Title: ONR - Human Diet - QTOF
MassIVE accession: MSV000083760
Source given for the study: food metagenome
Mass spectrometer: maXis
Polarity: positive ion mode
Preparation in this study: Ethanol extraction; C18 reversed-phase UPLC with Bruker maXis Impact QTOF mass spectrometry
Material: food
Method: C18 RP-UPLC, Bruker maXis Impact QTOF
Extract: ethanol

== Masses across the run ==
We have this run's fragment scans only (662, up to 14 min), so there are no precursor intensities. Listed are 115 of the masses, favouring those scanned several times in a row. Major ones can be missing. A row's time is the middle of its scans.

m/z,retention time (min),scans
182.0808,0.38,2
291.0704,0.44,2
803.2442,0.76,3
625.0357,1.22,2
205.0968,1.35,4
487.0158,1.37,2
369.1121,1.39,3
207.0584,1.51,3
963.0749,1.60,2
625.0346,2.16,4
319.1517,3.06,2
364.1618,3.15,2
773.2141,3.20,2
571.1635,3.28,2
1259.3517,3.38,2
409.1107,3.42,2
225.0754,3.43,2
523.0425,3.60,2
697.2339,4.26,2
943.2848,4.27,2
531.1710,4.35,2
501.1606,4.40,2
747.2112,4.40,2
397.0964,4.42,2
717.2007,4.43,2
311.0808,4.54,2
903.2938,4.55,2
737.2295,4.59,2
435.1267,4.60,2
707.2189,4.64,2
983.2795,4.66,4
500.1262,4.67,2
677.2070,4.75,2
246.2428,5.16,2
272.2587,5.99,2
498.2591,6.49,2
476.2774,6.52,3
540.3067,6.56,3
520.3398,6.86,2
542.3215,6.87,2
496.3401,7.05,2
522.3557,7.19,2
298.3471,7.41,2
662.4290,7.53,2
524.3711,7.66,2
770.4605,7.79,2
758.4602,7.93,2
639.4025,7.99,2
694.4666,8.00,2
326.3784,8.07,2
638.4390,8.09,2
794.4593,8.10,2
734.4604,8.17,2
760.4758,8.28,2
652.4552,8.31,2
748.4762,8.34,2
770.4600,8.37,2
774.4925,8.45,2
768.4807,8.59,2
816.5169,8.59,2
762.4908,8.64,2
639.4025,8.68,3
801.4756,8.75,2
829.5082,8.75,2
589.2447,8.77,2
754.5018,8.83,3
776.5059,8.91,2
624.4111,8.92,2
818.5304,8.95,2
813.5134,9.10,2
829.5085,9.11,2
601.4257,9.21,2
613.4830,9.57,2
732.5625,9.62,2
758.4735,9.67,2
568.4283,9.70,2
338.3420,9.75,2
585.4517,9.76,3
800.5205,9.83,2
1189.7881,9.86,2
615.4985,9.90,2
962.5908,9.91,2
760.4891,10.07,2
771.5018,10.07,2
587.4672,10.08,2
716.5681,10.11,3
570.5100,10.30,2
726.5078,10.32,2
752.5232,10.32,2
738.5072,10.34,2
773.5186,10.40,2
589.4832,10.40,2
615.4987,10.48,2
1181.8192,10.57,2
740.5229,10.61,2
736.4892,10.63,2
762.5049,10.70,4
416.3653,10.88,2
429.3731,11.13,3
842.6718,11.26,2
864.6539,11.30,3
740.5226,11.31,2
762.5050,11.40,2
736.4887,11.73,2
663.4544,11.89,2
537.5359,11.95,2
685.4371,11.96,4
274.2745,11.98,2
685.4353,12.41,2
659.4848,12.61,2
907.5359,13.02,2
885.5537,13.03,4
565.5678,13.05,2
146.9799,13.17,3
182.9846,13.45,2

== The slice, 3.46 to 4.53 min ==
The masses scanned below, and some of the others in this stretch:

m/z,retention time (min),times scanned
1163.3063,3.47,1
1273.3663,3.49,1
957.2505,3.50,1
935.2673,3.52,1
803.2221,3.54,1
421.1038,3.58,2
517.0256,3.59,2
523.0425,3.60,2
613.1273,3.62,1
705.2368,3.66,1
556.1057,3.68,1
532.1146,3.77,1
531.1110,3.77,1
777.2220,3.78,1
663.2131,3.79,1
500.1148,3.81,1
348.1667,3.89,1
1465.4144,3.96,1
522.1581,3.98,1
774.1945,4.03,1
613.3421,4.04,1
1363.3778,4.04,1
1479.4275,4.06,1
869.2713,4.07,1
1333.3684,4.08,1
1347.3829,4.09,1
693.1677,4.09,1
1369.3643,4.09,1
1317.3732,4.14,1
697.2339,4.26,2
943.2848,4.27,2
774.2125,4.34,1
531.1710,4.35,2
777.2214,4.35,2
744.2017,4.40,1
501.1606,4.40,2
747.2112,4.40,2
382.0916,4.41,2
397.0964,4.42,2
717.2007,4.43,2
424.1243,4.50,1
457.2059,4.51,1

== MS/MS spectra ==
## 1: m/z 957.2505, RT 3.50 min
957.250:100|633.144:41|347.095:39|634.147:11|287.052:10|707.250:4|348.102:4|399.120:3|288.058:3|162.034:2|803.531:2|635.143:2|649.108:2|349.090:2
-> C39H50NaO26+; most likely C39H50O26 as [M+Na]+. No structure assigned. (p = 0.93). Class: Flavonoids.
Peaks: m/z 957.250 C39H50NaO26+ precursor; m/z 349.090 C17H17O8+; m/z 287.052 C13H12NaO6+
Candidates for C39H50O26 [M+Na]+, with the chance of each: O=c1c(OC2OC(CO)C(O)C(O)C2OC2OC(CO)C(O)C(O)C2O)c(-c2ccc(O)cc2)oc2cc(OC3OC(COC4OC(CO)C(O)C(O)C4O)C(O)C(O)C3O)cc(O)c12 (in silico): 4%; O=c1c(OC2OC(CO)C(O)C(O)C2OC2OC(CO)C(O)C(O)C2O)c(-c2ccc(O)cc2)oc2cc(OC3OC(CO)C(O)C(O)C3OC3OC(CO)C(O)C(O)C3O)cc(O)c12: 3%; O=c1c(OC2OC(COC3OC(CO)C(O)C(O)C3O)C(O)C(O)C2O)c(-c2ccc(O)cc2)oc2cc(OC3OC(CO)C(O)C(O)C3OC3OC(CO)C(O)C(O)C3O)cc(O)c12 (in silico): 3%; other: 90%

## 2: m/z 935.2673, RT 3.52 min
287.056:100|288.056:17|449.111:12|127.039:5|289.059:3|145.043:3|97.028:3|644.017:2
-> Elutes with scan 1, and the two masses fit one molecule, C39H50O26, as [M+Na]+ there and [M+H]+ here. So this ion is probably C39H51O26+.

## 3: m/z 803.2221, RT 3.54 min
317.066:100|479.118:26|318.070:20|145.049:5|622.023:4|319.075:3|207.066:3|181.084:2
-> C34H43O22+; most likely C34H42O22 as [M+H]+. No structure assigned. (p = 0.97). Class: Flavonoids.
Peaks: m/z 479.118 C22H23O12+; m/z 317.066 C16H13O7+; m/z 145.049 C6H9O4+
Candidates for C34H42O22 [M+H]+, with the chance of each: COc1cc(-c2oc3cc(OC4OC(COC5OC(CO)C(O)C(O)C5O)C(O)C(O)C4O)cc(O)c3c(=O)c2OC2OC(CO)C(O)C(O)C2O)ccc1O: 21%; Brassicoside, COc1cc(-c2oc3cc(OC4OC(CO)C(O)C(O)C4O)cc(O)c3c(=O)c2OC2OC(CO)C(O)C(O)C2OC2OC(CO)C(O)C(O)C2O)ccc1O: 5%; COc1cc(-c2oc3cc(OC4OC(CO)C(O)C(O)C4OC4OC(CO)C(O)C(O)C4O)cc(O)c3c(=O)c2OC2OC(CO)C(O)C(O)C2O)ccc1O (in silico): 5%; Isorhamnetin 3-gentiobioside-7-glucoside, COc1cc(-c2oc3cc(OC4OC(CO)C(O)C(O)C4O)cc(O)c3c(=O)c2OC2OC(COC3OC(CO)C(O)C(O)C3O)C(O)C(O)C2O)ccc1O: 4%; other: 65%

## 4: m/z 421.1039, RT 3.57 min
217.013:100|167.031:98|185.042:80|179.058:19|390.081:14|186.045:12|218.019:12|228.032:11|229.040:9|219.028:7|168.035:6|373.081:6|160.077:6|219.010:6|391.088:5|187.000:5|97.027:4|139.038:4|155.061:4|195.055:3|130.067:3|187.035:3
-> C17H22N2NaO7S+; most likely C17H22N2O7S as [M+Na]+. No structure assigned. (p = 0.82).
Peaks: m/z 373.081 C16H18N2NaO5S+; m/z 229.040 C10H10N2NaOS+; m/z 228.032 C9H10NO4S+; m/z 219.010 C11H7O3S+; m/z 179.058 C10H8N2Na+; m/z 167.031 C6H8NaO4+
Candidates for C17H22N2O7S [M+Na]+, with the chance of each: COn1cc(CC(=NO)SC2OC(CO)C(O)C(O)C2O)c2ccccc21 (in silico): 20%; other: 80%

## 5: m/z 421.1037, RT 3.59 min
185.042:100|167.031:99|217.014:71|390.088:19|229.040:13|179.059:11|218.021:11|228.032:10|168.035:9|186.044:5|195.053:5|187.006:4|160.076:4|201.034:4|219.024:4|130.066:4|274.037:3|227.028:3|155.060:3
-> C17H22N2NaO7S+; most likely C17H22N2O7S as [M+Na]+. No structure assigned. (p = 0.82).
Peaks: m/z 228.032 C9H10NO4S+; m/z 217.014 C6H10NaO5S+; m/z 201.034 C10H10NaOS+; m/z 195.053 C10H8N2NaO+; m/z 187.006 C7H7O4S+; m/z 167.031 C6H8NaO4+; m/z 160.076 C10H10NO+
Candidates for C17H22N2O7S [M+Na]+, with the chance of each: COn1cc(CC(=NO)SC2OC(CO)C(O)C(O)C2O)c2ccccc21 (in silico): 20%; other: 80%

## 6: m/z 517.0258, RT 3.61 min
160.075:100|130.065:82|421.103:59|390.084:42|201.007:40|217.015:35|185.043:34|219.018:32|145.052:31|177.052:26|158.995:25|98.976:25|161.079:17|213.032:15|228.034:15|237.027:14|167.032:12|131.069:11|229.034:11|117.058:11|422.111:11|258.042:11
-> Low-mass fragments fit 130.065 C9H8N+. Often a marker: 130.065 (indole methylene); isomers are possible.

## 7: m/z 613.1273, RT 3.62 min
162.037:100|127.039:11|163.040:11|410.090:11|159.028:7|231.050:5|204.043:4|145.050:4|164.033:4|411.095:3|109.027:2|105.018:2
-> Low-mass fragments fit 127.039 C6H7O3+. Candidate ion formulas, none certain: C24H29N4O11S2+ 0.23.

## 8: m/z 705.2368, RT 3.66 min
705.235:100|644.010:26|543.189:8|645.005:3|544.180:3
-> Tentative composition C32H42NaO16+.

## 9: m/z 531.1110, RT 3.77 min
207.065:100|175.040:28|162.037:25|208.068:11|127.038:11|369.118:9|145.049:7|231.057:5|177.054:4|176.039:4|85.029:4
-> Tentative composition C23H24NaO13+. This ion alone may not settle the call. (p = 0.82).
Peaks: m/z 369.118 C17H21O9+; m/z 207.065 C11H11O4+; m/z 177.054 C10H9O3+; m/z 145.049 C6H9O4+; m/z 127.038 C6H7O3+

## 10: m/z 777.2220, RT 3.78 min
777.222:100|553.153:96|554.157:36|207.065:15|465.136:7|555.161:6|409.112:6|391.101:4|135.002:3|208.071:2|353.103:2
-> C34H42NaO19+; most likely C34H42O19 as [M+Na]+. No structure assigned. (p = 0.98).
Peaks: m/z 777.222 C34H42NaO19+ precursor; m/z 409.112 C19H21O10+; m/z 207.065 C11H11O4+
Candidates for C34H42O19 [M+Na]+, with the chance of each: 1,2-Disinapoylgentiobiose, COc1cc(C=CC(=O)OC2OC(COC3OC(CO)C(O)C(O)C3O)C(O)C(O)C2OC(=O)C=Cc2cc(OC)c(O)c(OC)c2)cc(OC)c1O: 21%; Sibiricose A4, COc1cc(C=CC(=O)OC2C(CO)OC(OC3(CO)OC(CO)C(O)C3OC(=O)C=Cc3cc(OC)c(O)c(OC)c3)C(O)C2O)cc(OC)c1O: 7%; COc1cc(C=CC(=O)OCC2OC(OCC3OC(OC(=O)C=Cc4cc(OC)c(O)c(OC)c4)C(O)C(O)C3O)C(O)C(O)C2O)cc(OC)c1O: 6%; COc1cc(C=CC(=O)OC2OC(COC3OC(CO)C(O)C(O)C3O)C(OC(=O)C=Cc3cc(OC)c(O)c(OC)c3)C(O)C2O)cc(OC)c1O: 4%; 3',6-Disinapoylsucrose, COc1cc(C=CC(=O)OCC2OC(OC3(CO)OC(CO)C(O)C3OC(=O)C=Cc3cc(OC)c(O)c(OC)c3)C(O)C(O)C2O)cc(OC)c1O: 4%; other: 58%

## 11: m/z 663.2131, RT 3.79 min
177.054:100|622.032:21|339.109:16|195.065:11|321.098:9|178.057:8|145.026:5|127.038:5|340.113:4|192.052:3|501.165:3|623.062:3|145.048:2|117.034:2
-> C28H39O18+; most likely C28H40O19 as [M+H-H2O]+. No structure assigned. This scan alone may not settle the call. (p = 0.74).
Peaks: m/z 195.065 C10H11O4+; m/z 177.054 C10H9O3+; m/z 127.038 C6H7O3+

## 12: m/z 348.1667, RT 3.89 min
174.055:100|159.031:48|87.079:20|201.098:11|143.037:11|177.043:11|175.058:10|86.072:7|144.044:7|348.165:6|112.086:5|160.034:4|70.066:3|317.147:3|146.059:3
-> C16H22N5O4+; most likely C16H21N5O4 as [M+H]+. No structure assigned. (p = 0.99).
Peaks: m/z 348.165 C16H22N5O4+ precursor; m/z 201.098 C7H13N4O3+; m/z 174.055 C10H8NO2+; m/z 159.031 C9H5NO2+•; m/z 144.044 C9H6NO+; m/z 143.037 C9H5NO+•; m/z 112.086 C5H10N3+; m/z 86.072 C3H8N3+

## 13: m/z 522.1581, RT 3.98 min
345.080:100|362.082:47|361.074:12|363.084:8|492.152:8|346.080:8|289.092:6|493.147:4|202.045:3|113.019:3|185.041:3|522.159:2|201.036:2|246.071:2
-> C22H29NNaO12+; most likely C22H29NO12 as [M+Na]+. No structure assigned. (p = 0.96).
Peaks: m/z 522.159 C22H29NNaO12+ precursor; m/z 362.082 C15H17NNaO8+; m/z 345.080 C14H17O10+; m/z 289.092 C12H17O8+
Candidates for C22H29NO12 [M+Na]+, with the chance of each: COn1cc(CC2(O)C(=O)OC(C(CO)OC3OC(CO)C(O)C(O)C3O)C2O)c2ccccc21: 44%; COn1cc(CC2(O)C(=O)OC(C(O)COC3OC(CO)C(O)C(O)C3O)C2O)c2ccccc21 (in silico): 4%; other: 52%

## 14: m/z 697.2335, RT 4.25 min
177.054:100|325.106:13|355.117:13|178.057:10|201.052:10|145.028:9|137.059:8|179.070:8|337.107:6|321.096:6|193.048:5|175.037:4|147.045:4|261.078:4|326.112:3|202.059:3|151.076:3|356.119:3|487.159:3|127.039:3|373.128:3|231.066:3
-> Ion formula C32H41O17+; adduct and structure open. (p = 0.92).
Peaks: m/z 355.117 C20H19O6+; m/z 337.107 C20H17O5+; m/z 325.106 C19H17O5+; m/z 321.096 C16H17O7+; m/z 193.048 C10H9O4+; m/z 179.070 C10H11O3+; m/z 177.054 C10H9O3+; m/z 145.028 C9H5O2+; m/z 137.059 C8H9O2+

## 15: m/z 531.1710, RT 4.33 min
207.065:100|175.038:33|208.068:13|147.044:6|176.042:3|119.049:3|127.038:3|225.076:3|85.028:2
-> Ion formula C23H31O14+; adduct and structure open. (p = 1.00).
Peaks: m/z 207.065 C11H11O4+; m/z 175.038 C10H7O3+; m/z 147.044 C9H7O2+

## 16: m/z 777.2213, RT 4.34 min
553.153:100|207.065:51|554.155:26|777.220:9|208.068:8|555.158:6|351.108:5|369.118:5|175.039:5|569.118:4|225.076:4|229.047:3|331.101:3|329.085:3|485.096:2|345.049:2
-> C34H42NaO19+; most likely C34H42O19 as [M+Na]+. No structure assigned. (p = 0.99).
Peaks: m/z 777.220 C34H42NaO19+ precursor; m/z 369.118 C17H21O9+; m/z 351.108 C17H19O8+; m/z 207.065 C11H11O4+; m/z 175.039 C10H7O3+
Candidates for C34H42O19 [M+Na]+, with the chance of each: 1,2-Disinapoylgentiobiose, COc1cc(C=CC(=O)OC2OC(COC3OC(CO)C(O)C(O)C3O)C(O)C(O)C2OC(=O)C=Cc2cc(OC)c(O)c(OC)c2)cc(OC)c1O: 21%; Sibiricose A4, COc1cc(C=CC(=O)OC2C(CO)OC(OC3(CO)OC(CO)C(O)C3OC(=O)C=Cc3cc(OC)c(O)c(OC)c3)C(O)C2O)cc(OC)c1O: 7%; COc1cc(C=CC(=O)OCC2OC(OCC3OC(OC(=O)C=Cc4cc(OC)c(O)c(OC)c4)C(O)C(O)C3O)C(O)C(O)C2O)cc(OC)c1O: 6%; COc1cc(C=CC(=O)OC2OC(COC3OC(CO)C(O)C(O)C3O)C(OC(=O)C=Cc3cc(OC)c(O)c(OC)c3)C(O)C2O)cc(OC)c1O: 4%; 3',6-Disinapoylsucrose, COc1cc(C=CC(=O)OCC2OC(OC3(CO)OC(CO)C(O)C3OC(=O)C=Cc3cc(OC)c(O)c(OC)c3)C(O)C(O)C2O)cc(OC)c1O: 4%; other: 58%

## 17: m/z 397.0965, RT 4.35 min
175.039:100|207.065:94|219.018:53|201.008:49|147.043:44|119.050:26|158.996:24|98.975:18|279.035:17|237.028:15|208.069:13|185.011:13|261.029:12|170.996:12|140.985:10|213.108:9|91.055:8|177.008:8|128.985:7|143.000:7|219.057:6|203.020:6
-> Reads as metal adduct ion. (p = 0.56)

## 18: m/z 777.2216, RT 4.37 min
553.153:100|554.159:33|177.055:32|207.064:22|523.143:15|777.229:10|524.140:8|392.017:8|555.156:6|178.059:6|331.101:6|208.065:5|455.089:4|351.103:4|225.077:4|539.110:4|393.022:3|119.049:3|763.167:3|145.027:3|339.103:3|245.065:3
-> C34H42NaO19+; most likely C34H42O19 as [M+Na]+. No structure assigned. (p = 0.94).
Peaks: m/z 351.103 C15H20NaO8+; m/z 331.101 C14H19O9+; m/z 207.064 C11H11O4+; m/z 177.055 C10H9O3+
Candidates for C34H42O19 [M+Na]+, with the chance of each: 1,2-Disinapoylgentiobiose, COc1cc(C=CC(=O)OC2OC(COC3OC(CO)C(O)C(O)C3O)C(O)C(O)C2OC(=O)C=Cc2cc(OC)c(O)c(OC)c2)cc(OC)c1O: 21%; Sibiricose A4, COc1cc(C=CC(=O)OC2C(CO)OC(OC3(CO)OC(CO)C(O)C3OC(=O)C=Cc3cc(OC)c(O)c(OC)c3)C(O)C2O)cc(OC)c1O: 7%; COc1cc(C=CC(=O)OCC2OC(OCC3OC(OC(=O)C=Cc4cc(OC)c(O)c(OC)c4)C(O)C(O)C3O)C(O)C(O)C2O)cc(OC)c1O: 6%; COc1cc(C=CC(=O)OC2OC(COC3OC(CO)C(O)C(O)C3O)C(OC(=O)C=Cc3cc(OC)c(O)c(OC)c3)C(O)C2O)cc(OC)c1O: 4%; 3',6-Disinapoylsucrose, COc1cc(C=CC(=O)OCC2OC(OC3(CO)OC(CO)C(O)C3OC(=O)C=Cc3cc(OC)c(O)c(OC)c3)C(O)C(O)C2O)cc(OC)c1O: 4%; other: 58%

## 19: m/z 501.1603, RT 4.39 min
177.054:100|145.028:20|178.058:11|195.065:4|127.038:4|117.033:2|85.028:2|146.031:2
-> C22H29O13+; most likely C22H30O14 as [M+H-H2O]+. No structure assigned. (p = 0.88). Class: Cinnamic acids and derivatives.
Peaks: m/z 177.054 C10H9O3+; m/z 145.028 C9H5O2+
Candidates for C22H30O14 [M+H-H2O]+, with the chance of each: Sibiricose A5, COc1cc(C=CC(=O)OC2C(O)C(CO)OC2(CO)OC2OC(CO)C(O)C(O)C2O)ccc1O: 8%; Arillatose B, COc1cc(C=CC(=O)OCC2OC(OC3(CO)OC(CO)C(O)C3O)C(O)C(O)C2O)ccc1O: 6%; other: 86%

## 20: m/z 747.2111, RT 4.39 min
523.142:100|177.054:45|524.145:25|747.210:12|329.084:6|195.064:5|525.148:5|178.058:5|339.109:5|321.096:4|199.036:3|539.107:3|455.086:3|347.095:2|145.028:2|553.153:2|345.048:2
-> C33H40NaO18+; most likely C33H40O18 as [M+Na]+. No structure assigned. (p = 0.99). Class: Cinnamic acids and derivatives.
Peaks: m/z 747.210 C33H40NaO18+ precursor; m/z 195.064 C10H11O4+; m/z 177.054 C10H9O3+
Candidates for C33H40O18 [M+Na]+, with the chance of each: 2-Feruloyl-1-sinapoylgentiobiose, COc1cc(C=CC(=O)OC2C(OC(=O)C=Cc3cc(OC)c(O)c(OC)c3)OC(COC3OC(CO)C(O)C(O)C3O)C(O)C2O)ccc1O: 14%; other: 86%

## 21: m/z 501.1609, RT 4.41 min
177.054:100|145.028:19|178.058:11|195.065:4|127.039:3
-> C22H29O13+; most likely C22H30O14 as [M+H-H2O]+. No structure assigned. (p = 0.88).
Peaks: m/z 177.054 C10H9O3+; m/z 145.028 C9H5O2+
Candidates for C22H30O14 [M+H-H2O]+, with the chance of each: Sibiricose A5, COc1cc(C=CC(=O)OC2C(O)C(CO)OC2(CO)OC2OC(CO)C(O)C(O)C2O)ccc1O: 8%; Arillatose B, COc1cc(C=CC(=O)OCC2OC(OC3(CO)OC(CO)C(O)C3O)C(O)C(O)C2O)ccc1O: 6%; other: 86%

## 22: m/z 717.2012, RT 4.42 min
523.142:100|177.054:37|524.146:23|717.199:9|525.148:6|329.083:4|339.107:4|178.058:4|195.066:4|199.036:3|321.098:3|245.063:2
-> [M+Na]+ of C32H38O17: 1,2-Diferuloylgentiobiose, COc1cc(C=CC(=O)OC2OC(COC3OC(CO)C(O)C(O)C3O)C(O)C(O)C2OC(=O)C=Cc2ccc(O)c(OC)c2)ccc1O, or an isomer much like it. (p = 0.93).
Peaks: m/z 717.199 C32H38NaO17+ precursor; m/z 339.107 C16H19O8+; m/z 329.083 C12H18NaO9+; m/z 177.054 C10H9O3+

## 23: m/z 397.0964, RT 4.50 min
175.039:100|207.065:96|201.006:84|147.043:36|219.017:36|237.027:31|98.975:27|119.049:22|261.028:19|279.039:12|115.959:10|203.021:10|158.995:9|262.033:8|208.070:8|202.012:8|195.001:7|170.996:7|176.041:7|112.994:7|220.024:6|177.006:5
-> Reads as metal adduct ion. (p = 0.56)

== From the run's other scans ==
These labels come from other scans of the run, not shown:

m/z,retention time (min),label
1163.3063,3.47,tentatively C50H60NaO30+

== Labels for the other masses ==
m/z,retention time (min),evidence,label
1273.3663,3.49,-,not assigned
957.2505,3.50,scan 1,probably C39H50O26 [M+Na]+
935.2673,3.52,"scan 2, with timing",probably [M+H]+ of the molecule that gives 957.2505 (C39H50O26)
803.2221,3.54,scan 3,probably C34H42O22 [M+H]+
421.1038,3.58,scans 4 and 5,probably C17H22N2O7S [M+Na]+
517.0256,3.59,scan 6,not assigned
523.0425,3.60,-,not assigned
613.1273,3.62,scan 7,not assigned
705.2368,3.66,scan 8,tentatively C32H42NaO16+
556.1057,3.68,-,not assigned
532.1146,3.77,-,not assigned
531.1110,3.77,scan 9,tentatively C23H24NaO13+
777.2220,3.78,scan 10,probably C34H42O19 [M+Na]+
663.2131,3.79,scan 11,probably C28H40O19 [M+H-H2O]+
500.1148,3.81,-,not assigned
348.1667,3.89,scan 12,probably C16H21N5O4 [M+H]+
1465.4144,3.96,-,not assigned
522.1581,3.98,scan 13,probably C22H29NO12 [M+Na]+
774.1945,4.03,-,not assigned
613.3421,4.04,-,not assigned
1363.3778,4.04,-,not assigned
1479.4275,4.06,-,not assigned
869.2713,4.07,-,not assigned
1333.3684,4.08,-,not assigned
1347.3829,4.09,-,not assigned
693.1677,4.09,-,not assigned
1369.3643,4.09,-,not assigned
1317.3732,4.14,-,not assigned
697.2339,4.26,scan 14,C32H41O17+
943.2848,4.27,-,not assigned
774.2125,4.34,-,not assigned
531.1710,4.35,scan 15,C23H31O14+
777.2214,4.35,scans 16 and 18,probably C34H42O19 [M+Na]+
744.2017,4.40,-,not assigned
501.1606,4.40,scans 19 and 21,probably C22H30O14 [M+H-H2O]+
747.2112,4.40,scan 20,probably C33H40O18 [M+Na]+
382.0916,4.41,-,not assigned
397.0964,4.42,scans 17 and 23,probably a metal adduct ion
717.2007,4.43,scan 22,"1,2-Diferuloylgentiobiose or an isomer, C32H38O17 [M+Na]+"
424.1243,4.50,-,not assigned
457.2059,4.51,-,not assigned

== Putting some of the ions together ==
- At 3.50 min, 2 masses probably come from one molecule, C39H50O26: 957.2505 [M+Na]+ and 935.2673 [M+H]+.